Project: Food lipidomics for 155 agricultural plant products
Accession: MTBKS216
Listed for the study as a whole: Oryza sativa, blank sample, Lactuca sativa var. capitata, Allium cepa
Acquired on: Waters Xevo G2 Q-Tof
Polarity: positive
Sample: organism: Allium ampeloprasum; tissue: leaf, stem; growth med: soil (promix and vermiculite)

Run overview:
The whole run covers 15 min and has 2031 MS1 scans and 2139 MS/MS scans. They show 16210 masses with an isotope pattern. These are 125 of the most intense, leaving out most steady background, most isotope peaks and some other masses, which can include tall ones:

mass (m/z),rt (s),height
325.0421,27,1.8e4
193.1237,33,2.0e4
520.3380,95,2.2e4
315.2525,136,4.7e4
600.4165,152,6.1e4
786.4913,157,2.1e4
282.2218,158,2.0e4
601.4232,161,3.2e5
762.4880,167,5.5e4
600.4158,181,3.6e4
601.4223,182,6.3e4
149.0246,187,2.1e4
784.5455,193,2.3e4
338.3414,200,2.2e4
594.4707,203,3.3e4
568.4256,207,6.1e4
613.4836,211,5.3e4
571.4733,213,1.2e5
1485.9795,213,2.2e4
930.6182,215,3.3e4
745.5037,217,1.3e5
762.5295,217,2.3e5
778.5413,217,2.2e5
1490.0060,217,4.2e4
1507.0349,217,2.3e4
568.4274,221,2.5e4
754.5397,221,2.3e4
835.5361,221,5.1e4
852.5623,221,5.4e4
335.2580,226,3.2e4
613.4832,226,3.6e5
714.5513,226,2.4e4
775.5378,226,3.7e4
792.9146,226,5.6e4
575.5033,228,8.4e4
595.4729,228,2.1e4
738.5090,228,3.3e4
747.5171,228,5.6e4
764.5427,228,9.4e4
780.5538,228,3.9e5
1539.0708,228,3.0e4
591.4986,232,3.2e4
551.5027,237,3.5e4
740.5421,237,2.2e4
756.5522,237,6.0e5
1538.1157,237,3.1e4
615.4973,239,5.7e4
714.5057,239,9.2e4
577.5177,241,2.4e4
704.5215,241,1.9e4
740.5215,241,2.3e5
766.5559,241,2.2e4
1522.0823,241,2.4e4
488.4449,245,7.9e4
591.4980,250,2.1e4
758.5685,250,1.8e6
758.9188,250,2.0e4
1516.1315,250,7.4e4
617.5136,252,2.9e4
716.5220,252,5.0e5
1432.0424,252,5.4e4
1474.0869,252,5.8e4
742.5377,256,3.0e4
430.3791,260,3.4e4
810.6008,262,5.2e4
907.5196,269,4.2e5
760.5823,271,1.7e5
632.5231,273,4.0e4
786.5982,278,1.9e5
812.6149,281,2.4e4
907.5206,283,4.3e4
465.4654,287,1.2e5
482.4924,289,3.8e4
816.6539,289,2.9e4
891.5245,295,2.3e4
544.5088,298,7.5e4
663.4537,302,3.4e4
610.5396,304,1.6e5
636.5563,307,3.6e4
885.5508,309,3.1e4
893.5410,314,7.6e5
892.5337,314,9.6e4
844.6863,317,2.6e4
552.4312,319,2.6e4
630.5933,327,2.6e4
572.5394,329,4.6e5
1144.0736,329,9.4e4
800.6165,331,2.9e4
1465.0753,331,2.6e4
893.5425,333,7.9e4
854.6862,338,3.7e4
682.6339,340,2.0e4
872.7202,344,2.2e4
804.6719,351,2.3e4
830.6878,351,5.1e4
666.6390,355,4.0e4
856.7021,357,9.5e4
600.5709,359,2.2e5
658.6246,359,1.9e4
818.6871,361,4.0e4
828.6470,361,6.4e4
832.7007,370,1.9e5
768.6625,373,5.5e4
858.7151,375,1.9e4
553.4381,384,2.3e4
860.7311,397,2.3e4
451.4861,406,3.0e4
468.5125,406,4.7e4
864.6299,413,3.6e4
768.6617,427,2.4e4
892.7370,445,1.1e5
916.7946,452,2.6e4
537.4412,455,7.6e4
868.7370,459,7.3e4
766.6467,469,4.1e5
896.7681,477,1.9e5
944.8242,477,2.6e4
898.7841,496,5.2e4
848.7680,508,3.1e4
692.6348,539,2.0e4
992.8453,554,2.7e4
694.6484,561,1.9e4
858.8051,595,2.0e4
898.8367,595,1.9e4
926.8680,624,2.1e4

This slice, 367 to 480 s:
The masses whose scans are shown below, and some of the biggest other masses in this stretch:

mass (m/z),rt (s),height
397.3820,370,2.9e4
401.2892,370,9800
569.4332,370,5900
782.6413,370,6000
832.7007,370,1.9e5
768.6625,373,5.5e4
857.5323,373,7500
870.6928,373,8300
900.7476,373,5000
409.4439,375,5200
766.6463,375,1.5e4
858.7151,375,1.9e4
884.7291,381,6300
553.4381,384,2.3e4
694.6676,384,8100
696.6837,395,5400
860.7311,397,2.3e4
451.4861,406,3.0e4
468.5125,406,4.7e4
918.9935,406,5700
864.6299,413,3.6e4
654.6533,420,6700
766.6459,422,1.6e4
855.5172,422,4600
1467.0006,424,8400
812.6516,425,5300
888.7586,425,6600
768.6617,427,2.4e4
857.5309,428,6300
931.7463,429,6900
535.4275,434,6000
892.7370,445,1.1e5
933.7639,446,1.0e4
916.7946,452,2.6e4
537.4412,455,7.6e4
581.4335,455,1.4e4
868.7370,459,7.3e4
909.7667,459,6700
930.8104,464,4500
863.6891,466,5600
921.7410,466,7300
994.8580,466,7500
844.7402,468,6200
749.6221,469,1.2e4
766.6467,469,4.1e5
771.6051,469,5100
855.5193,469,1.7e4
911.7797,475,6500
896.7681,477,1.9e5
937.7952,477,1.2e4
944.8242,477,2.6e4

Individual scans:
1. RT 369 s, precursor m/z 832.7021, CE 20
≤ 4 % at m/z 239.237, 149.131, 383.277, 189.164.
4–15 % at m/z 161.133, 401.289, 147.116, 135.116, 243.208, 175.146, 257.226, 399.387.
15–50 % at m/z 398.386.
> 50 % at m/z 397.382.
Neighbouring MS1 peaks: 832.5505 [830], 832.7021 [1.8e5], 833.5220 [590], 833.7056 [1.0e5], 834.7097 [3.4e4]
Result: Putatively Sitoindoside I (C51H90O7, [M+NH4]+): C1CC2C3CC=C4CC(OC5OC(COC(=O)CCCCCCCCCCCCCCC)C(O)C(O)C5O)CCC4(C)C3CCC2(C)C1C(C)CCC(CC)C(C)C The spectrum does not place double bonds or branches.
Peaks: m/z 135.116 C10H15+; m/z 147.116 C11H15+; m/z 161.133 C12H17+; m/z 189.164 C14H21+; m/z 239.237 C16H31O+; m/z 257.226 C19H29+; m/z 383.277 C22H39O5+; m/z 397.382 C29H49+; m/z 401.289 C22H41O6+

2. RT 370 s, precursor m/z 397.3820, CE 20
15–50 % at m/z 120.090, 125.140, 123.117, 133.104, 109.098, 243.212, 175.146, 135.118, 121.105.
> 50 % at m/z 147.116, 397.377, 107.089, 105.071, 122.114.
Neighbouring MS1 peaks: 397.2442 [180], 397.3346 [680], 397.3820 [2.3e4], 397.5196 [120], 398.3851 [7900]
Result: Elutes with scan 1, which has this ion among its fragments, so it may be a piece broken off in the ion source. Without that clue: Fragments with one fitting formula: 147.116 C11H15+, 135.118 C10H15+, 123.117 C9H15+.

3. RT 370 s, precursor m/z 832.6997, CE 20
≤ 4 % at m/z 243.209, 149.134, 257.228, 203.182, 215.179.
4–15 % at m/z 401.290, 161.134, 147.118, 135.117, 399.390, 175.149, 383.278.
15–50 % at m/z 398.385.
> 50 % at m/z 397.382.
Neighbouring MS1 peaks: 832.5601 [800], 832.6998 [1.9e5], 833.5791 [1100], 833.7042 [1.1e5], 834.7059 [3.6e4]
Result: Sitoindoside I, C51H90O7, [M+NH4]+, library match (level 2). SMILES CCCCCCCCCCCCCCCC(=O)OCC1OC(OC2CCC3(C)C(=CCC4C3CCC3(C)C(C(C)CCC(CC)C(C)C)CCC43)C2)C(O)C(O)C1O The spectrum does not place double bonds or branches.
Peaks: m/z 135.117 C10H15+; m/z 175.149 C13H19+; m/z 215.179 C16H23+; m/z 383.278 C22H39O5+; m/z 397.382 C29H49+; m/z 401.290 C22H41O6+

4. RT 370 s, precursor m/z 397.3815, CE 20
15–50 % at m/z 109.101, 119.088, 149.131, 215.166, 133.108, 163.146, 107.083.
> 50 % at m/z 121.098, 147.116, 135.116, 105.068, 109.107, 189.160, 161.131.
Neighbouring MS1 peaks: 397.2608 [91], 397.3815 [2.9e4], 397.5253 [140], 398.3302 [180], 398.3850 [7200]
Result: Appears at about the same time as scan 1, which has this ion among its fragments, so it may be a piece broken off in the ion source. Without that clue: Ion formula C29H49+; adduct and structure open. Possibly formed in the source. Much of the strong signal is not assigned to this ion.

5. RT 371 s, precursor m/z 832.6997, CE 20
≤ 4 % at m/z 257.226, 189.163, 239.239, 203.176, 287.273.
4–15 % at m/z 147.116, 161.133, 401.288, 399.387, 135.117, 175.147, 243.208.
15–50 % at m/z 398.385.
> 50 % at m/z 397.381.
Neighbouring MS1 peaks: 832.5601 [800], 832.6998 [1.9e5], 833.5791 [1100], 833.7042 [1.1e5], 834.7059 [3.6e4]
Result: [M+NH4]+ of Sitoindoside I (C51H90O7); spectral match. CCCCCCCCCCCCCCCC(=O)OCC1OC(OC2CCC3(C)C(=CCC4C3CCC3(C)C(C(C)CCC(CC)C(C)C)CCC43)C2)C(O)C(O)C1O Chain isomers are possible.
Peaks: m/z 135.117 C10H15+; m/z 147.116 C11H15+; m/z 161.133 C12H17+; m/z 175.147 C13H19+; m/z 257.226 C19H29+; m/z 287.273 C21H35+; m/z 397.381 C29H49+; m/z 401.288 C22H41O6+

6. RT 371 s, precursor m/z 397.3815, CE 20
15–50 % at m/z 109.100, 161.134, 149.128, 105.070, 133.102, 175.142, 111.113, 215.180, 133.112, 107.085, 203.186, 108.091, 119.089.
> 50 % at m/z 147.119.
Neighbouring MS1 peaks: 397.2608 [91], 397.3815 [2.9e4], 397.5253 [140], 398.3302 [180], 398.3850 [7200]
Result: Elutes with scan 1, whose fragments include this mass, so it may be a piece broken off in the ion source. Going by this scan only: Ion formula C29H49+; adduct and structure open. Possibly formed in the source. Much of the strong signal is not assigned to this ion.

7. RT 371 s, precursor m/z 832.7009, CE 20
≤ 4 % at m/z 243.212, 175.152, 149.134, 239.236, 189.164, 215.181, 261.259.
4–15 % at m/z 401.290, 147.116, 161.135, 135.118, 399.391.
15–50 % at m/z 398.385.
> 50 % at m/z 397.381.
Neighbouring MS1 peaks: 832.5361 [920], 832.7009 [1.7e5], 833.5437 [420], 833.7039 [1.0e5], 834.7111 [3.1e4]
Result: Level 2: Sitoindoside I | C51H90O7 | [M+NH4]+ | CCCCCCCCCCCCCCCC(=O)OCC1OC(OC2CCC3(C)C(=CCC4C3CCC3(C)C(C(C)CCC(CC)C(C)C)CCC43)C2)C(O)C(O)C1O Chain isomers are possible.
Peaks: m/z 189.164 C14H21+; m/z 215.181 C16H23+; m/z 239.236 C16H31O+; m/z 243.212 C18H27+; m/z 261.259 C19H33+; m/z 397.381 C29H49+; m/z 401.290 C22H41O6+

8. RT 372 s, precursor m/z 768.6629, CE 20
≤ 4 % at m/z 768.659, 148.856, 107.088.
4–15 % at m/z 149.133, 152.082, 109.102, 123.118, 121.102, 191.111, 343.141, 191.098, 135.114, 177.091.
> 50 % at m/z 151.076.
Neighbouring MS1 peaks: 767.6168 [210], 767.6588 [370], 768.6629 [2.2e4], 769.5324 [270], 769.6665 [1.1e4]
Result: Best ion formula, uncertain: C53H86NO2+. A better scan would help confirm this. (p = 0.79).
Peaks: m/z 109.102 C8H13+; m/z 121.102 C9H13+; m/z 123.118 C9H15+; m/z 149.133 C11H17+; m/z 151.076 C9H11O2+; m/z 177.091 C11H13O2+; m/z 768.659 precursor

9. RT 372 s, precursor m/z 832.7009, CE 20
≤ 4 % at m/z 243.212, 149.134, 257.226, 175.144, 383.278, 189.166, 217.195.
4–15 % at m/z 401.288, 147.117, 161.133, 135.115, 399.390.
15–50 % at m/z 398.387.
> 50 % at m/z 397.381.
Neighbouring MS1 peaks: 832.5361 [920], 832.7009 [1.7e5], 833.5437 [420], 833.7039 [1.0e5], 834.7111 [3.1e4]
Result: C51H90O7, seen as [M+NH4]+. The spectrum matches Sitoindoside I, CCCCCCCCCCCCCCCC(=O)OCC1OC(OC2CCC3(C)C(=CCC4C3CCC3(C)C(C(C)CCC(CC)C(C)C)CCC43)C2)C(O)C(O)C1O (MSI level 2). Chain isomers are possible.
Peaks: m/z 147.117 C11H15+; m/z 161.133 C12H17+; m/z 217.195 C16H25+; m/z 257.226 C19H29+; m/z 383.278 C22H39O5+; m/z 397.381 C29H49+; m/z 401.288 C22H41O6+

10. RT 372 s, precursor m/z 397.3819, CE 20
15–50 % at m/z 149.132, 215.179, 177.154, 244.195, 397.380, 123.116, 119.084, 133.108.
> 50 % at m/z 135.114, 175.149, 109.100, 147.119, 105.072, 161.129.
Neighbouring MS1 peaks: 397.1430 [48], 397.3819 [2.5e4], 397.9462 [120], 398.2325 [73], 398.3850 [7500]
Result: Comes out with scan 1, which has this ion among its fragments, so it may be a piece broken off in the ion source. Going by this scan only: Ion formula C29H49+; adduct and structure open. Possibly formed in the source. Much of the strong signal is not assigned to this ion.

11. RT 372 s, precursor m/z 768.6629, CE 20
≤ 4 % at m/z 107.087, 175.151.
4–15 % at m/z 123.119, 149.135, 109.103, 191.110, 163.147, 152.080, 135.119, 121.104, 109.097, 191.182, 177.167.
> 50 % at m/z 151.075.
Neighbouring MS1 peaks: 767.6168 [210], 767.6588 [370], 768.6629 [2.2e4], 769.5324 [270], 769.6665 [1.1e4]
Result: Best ion formula, uncertain: C53H86NO2+. A better scan would help confirm this. (p = 0.79).
Peaks: m/z 151.075 C9H11O2+

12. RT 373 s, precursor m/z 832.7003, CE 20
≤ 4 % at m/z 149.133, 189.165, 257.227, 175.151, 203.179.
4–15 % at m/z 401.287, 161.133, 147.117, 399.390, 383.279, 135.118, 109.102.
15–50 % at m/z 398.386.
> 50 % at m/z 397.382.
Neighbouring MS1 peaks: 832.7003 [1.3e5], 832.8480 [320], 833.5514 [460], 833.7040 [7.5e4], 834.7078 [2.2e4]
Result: [M+NH4]+, C51H90O7, CCCCCCCCCCCCCCCC(=O)OCC1OC(OC2CCC3(C)C(=CCC4C3CCC3(C)C(C(C)CCC(CC)C(C)C)CCC43)C2)C(O)C(O)C1O, Sitoindoside I [level 2] Chain, branch and double-bond positions are not determined.
Peaks: m/z 109.102 C8H13+; m/z 147.117 C11H15+; m/z 149.133 C11H17+; m/z 161.133 C12H17+; m/z 203.179 C15H23+; m/z 257.227 C19H29+; m/z 383.279 C22H39O5+; m/z 397.382 C29H49+

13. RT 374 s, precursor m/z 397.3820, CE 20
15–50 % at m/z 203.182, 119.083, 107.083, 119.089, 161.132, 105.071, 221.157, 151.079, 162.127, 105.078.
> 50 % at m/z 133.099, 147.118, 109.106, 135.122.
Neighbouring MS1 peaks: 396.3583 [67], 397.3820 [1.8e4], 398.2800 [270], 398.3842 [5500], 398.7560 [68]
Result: Appears at about the same time as scan 1, which has this ion among its fragments, so it may be a piece broken off in the ion source. Going by this scan only: Best ion formula, uncertain: C29H49+. A better scan would help confirm this. Much of the strong signal is not assigned to this ion.

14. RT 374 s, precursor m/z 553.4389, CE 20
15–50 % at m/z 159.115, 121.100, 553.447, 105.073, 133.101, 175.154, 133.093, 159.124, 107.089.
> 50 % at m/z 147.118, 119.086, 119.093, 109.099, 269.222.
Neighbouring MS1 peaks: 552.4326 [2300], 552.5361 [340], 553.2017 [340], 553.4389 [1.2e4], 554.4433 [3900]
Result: Best ion formula, uncertain: C40H57O+. Much of the strong signal is not assigned to this ion.

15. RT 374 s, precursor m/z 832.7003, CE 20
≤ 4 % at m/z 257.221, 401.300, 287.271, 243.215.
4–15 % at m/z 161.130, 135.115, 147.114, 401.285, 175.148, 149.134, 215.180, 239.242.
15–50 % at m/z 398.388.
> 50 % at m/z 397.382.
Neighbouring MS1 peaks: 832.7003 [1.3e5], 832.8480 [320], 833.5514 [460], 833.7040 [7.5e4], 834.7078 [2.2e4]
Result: [M+NH4]+ of Sitoindoside I (C51H90O7); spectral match. CCCCCCCCCCCCCCCC(=O)OCC1OC(OC2CCC3(C)C(=CCC4C3CCC3(C)C(C(C)CCC(CC)C(C)C)CCC43)C2)C(O)C(O)C1O Branching and double-bond position are not determined by this spectrum.
Peaks: m/z 175.148 C13H19+; m/z 215.180 C16H23+; m/z 397.382 C29H49+; m/z 401.285 C29H37O+

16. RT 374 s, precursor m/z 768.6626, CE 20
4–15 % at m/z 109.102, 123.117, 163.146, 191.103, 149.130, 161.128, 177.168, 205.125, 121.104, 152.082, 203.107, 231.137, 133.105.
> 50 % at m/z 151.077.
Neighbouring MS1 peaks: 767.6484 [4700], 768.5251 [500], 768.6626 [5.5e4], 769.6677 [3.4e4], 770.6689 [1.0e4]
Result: Best ion formula, uncertain: C53H86NO2+. A better scan would help confirm this.

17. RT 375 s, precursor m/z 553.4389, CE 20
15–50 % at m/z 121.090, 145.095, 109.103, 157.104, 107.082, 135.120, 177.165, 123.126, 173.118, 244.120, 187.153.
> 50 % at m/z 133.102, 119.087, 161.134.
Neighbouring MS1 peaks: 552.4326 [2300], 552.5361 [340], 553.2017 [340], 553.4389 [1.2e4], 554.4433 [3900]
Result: Best ion formula, uncertain: C40H57O+. A better scan would help confirm this. Much of the strong signal is not assigned to this ion.

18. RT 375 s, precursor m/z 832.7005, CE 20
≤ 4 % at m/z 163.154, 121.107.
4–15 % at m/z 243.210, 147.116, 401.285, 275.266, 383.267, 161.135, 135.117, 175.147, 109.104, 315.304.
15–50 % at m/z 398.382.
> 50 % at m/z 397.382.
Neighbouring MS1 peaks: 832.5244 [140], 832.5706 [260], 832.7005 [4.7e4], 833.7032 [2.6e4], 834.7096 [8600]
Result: [M+NH4]+ of C51H90O7; a weak lead is Sitoindoside I, CCCCCCCCCCCCCCCC(=O)OCC1OC(OC2CCC3(C)C(=CCC4C3CCC3(C)C(C(C)CCC(CC)C(C)C)CCC43)C2)C(O)C(O)C1O or something close to it. A better scan would help confirm this. (p = 0.69).
Peaks: m/z 135.117 C10H15+; m/z 243.210 C18H27+; m/z 315.304 C23H39+; m/z 397.382 C29H49+; m/z 401.285 C29H37O+
Ranked candidates for C51H90O7 [M+NH4]+: Sitoindoside I, CCCCCCCCCCCCCCCC(=O)OCC1OC(OC2CCC3(C)C(=CCC4C3CCC3(C)C(C(C)CCC(CC)C(C)C)CCC43)C2)C(O)C(O)C1O 0.35; not listed 0.65

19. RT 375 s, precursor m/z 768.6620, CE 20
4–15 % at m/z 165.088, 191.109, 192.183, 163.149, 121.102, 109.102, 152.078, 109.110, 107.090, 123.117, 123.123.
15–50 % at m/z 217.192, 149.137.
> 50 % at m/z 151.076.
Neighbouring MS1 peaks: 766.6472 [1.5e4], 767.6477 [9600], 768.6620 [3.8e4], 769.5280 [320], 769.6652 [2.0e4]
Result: Best ion formula, uncertain: C53H86NO2+. A better scan would help confirm this. (p = 0.79).
Peaks: m/z 109.102 C8H13+; m/z 121.102 C9H13+; m/z 123.117 C9H15+; m/z 151.076 C9H11O2+

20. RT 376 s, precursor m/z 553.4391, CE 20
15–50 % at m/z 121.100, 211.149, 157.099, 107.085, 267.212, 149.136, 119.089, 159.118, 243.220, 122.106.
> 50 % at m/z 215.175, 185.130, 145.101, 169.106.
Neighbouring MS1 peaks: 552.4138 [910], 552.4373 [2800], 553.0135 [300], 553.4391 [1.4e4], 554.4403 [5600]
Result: Best ion formula, uncertain: C40H57O+. A better scan would help confirm this. Much of the strong signal is not assigned to this ion.

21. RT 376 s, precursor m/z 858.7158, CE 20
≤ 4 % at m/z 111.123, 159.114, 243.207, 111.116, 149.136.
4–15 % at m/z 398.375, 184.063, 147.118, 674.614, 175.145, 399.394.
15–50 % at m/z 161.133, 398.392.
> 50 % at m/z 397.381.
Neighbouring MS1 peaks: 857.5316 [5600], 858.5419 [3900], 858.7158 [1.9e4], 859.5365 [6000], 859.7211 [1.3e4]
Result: [M+NH4]+ of C53H92O7: Sitoindoside II, CCCCCCCCC=CCCCCCCCC(=O)OCC1OC(OC2CCC3(C)C(=CCC4C3CCC3(C)C(C(C)CCC(CC)C(C)C)CCC43)C2)C(O)C(O)C1O, or an isomer much like it. (p = 0.93). Likely class: Steroids and steroid derivatives.
Peaks: m/z 147.118 C11H15+; m/z 161.133 C12H17+; m/z 397.381 C29H49+; m/z 398.392 C29H50+•
Ranked candidates for C53H92O7 [M+NH4]+: Sitoindoside II, CCCCCCCCC=CCCCCCCCC(=O)OCC1OC(OC2CCC3(C)C(=CCC4C3CCC3(C)C(C(C)CCC(CC)C(C)C)CCC43)C2)C(O)C(O)C1O 0.41; not listed 0.59

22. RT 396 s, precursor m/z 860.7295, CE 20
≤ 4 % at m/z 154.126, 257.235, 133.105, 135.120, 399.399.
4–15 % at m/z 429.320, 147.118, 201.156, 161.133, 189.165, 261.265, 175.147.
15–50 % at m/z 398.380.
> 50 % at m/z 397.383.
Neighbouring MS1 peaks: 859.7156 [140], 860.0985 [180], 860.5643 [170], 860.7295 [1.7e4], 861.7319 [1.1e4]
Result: Ion formula C53H98NO7+; adduct and structure open. (p = 1.00). Likely class: Steroids and steroid derivatives.
Peaks: m/z 147.118 C11H15+; m/z 161.133 C12H17+; m/z 175.147 C13H19+; m/z 397.383 C29H49+; m/z 398.380 C28H48N+; m/z 429.320 C24H45O6+

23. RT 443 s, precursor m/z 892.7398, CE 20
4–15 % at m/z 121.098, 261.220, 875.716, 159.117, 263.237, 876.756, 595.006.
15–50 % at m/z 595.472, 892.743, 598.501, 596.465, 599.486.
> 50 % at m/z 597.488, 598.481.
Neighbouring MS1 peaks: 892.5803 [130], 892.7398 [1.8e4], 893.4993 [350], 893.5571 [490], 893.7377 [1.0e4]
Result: Ion formula C57H98NO6+; adduct and structure open. (p = 0.99).
Peaks: m/z 159.117 C12H15+; m/z 261.220 C18H29O+; m/z 263.237 C18H31O+; m/z 595.472 C39H63O4+; m/z 596.465 C38H62NO4+; m/z 597.488 C39H65O4+; m/z 598.481 C38H64NO4+; m/z 598.501 C35H68NO6+; m/z 875.716 C57H95O6+ (NH3 lost); m/z 892.743 precursor

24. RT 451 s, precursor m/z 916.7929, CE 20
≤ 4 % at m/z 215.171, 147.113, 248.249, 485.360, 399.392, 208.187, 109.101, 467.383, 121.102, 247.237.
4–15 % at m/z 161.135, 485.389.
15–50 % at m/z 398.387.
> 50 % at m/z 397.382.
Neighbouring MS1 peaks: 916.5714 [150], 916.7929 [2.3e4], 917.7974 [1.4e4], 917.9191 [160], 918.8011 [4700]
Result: [M+NH4]+ of C57H102O7; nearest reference CCCCCCCCCCCCCCCCCCCCCC(=O)OCC1OC(OC2CCC3(C)C(=CCC4C3CCC3(C)C(C(C)CCC(CC)C(C)C)CCC43)C2)C(O)C(O)C1O, or a close isomer. Branching and double-bond position are not determined by this spectrum.
Peaks: m/z 397.382 C29H49+

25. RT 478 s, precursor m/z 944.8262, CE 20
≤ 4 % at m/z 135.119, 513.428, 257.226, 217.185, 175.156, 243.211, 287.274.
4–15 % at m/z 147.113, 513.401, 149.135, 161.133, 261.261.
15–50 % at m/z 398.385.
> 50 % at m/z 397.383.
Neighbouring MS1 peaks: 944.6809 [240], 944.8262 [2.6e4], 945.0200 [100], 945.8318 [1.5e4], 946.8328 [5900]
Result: Level 3: C59H106O7 | [M+NH4]+ | CCCCCCCCCCCCCCCCCCCCCCCC(=O)OCC1OC(OC2CCC3(C)C(=CCC4C3CCC3(C)C(C(C)CCC(CC)C(C)C)CCC43)C2)C(O)C(O)C1O or isomer Branching and double-bond position are not determined by this spectrum.
Peaks: m/z 161.133 C12H17+; m/z 243.211 C18H27+; m/z 397.383 C29H49+

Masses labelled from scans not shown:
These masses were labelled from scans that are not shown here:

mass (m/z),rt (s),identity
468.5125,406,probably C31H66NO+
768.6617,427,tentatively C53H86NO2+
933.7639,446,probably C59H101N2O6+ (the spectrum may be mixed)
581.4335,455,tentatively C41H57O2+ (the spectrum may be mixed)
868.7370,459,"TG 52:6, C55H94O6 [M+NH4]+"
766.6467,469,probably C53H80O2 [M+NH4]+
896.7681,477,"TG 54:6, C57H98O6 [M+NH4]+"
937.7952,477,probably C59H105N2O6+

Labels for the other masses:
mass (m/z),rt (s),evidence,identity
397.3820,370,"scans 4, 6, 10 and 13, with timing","C29H49+, probably an in-source fragment of the molecule that gives 832.7007 (putatively Sitoindoside I or an isomer)"
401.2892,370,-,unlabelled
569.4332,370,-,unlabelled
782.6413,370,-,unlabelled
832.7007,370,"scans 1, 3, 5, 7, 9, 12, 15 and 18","putatively Sitoindoside I or an isomer, C51H90O7 [M+NH4]+"
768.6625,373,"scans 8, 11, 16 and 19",tentatively C53H86NO2+
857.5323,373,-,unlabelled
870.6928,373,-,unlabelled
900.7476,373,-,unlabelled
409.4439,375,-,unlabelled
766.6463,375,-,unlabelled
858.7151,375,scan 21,"Sitoindoside II or an isomer, C53H92O7 [M+NH4]+"
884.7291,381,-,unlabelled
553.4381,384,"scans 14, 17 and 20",tentatively C40H57O+ (the spectrum may be mixed)
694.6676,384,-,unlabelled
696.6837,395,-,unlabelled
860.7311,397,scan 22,C53H98NO7+
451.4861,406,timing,probably [M+H]+ of the molecule that gives 468.5125 (C31H62O)
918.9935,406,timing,probably [2M+NH4]+ of the molecule that gives 468.5125 (C31H62O)
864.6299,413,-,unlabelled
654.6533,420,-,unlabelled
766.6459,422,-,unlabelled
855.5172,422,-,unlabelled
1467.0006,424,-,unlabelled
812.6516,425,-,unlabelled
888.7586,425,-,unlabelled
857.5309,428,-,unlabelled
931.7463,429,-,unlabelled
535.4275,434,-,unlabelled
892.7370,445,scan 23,C57H98NO6+
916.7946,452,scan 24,"tentatively CCCCCCCCCCCCCCCCCCCCCC(=O)OCC1OC(OC2CCC3(C)C(=CCC4C3CCC3(C)C(C(C)CCC(CC)C(C)C)CCC43)C2)C(O)C(O)C1O or an isomer, C57H102O7 [M+NH4]+"
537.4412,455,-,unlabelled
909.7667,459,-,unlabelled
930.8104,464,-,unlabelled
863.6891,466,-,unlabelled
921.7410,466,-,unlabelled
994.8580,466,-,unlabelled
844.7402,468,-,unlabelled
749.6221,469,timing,probably [M+H]+ of the molecule that gives 766.6467 (C53H80O2)
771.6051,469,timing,probably [M+Na]+ of the molecule that gives 766.6467 (C53H80O2)
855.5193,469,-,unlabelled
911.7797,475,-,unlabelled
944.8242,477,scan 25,"tentatively CCCCCCCCCCCCCCCCCCCCCCCC(=O)OCC1OC(OC2CCC3(C)C(=CCC4C3CCC3(C)C(C(C)CCC(CC)C(C)C)CCC43)C2)C(O)C(O)C1O or an isomer, C59H106O7 [M+NH4]+"

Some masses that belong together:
- At 370 s, 2 masses probably come from one molecule, putatively Sitoindoside I or an isomer (C51H90O7): 832.7007 [M+NH4]+ and 397.3820 fragment.
- At 406 s, 3 masses probably come from one molecule, C31H62O: 468.5125 [M+NH4]+, 451.4861 [M+H]+ and 918.9935 [2M+NH4]+.
- At 469 s, 3 masses probably come from one molecule, C53H80O2: 766.6467 [M+NH4]+, 749.6221 [M+H]+ and 771.6051 [M+Na]+.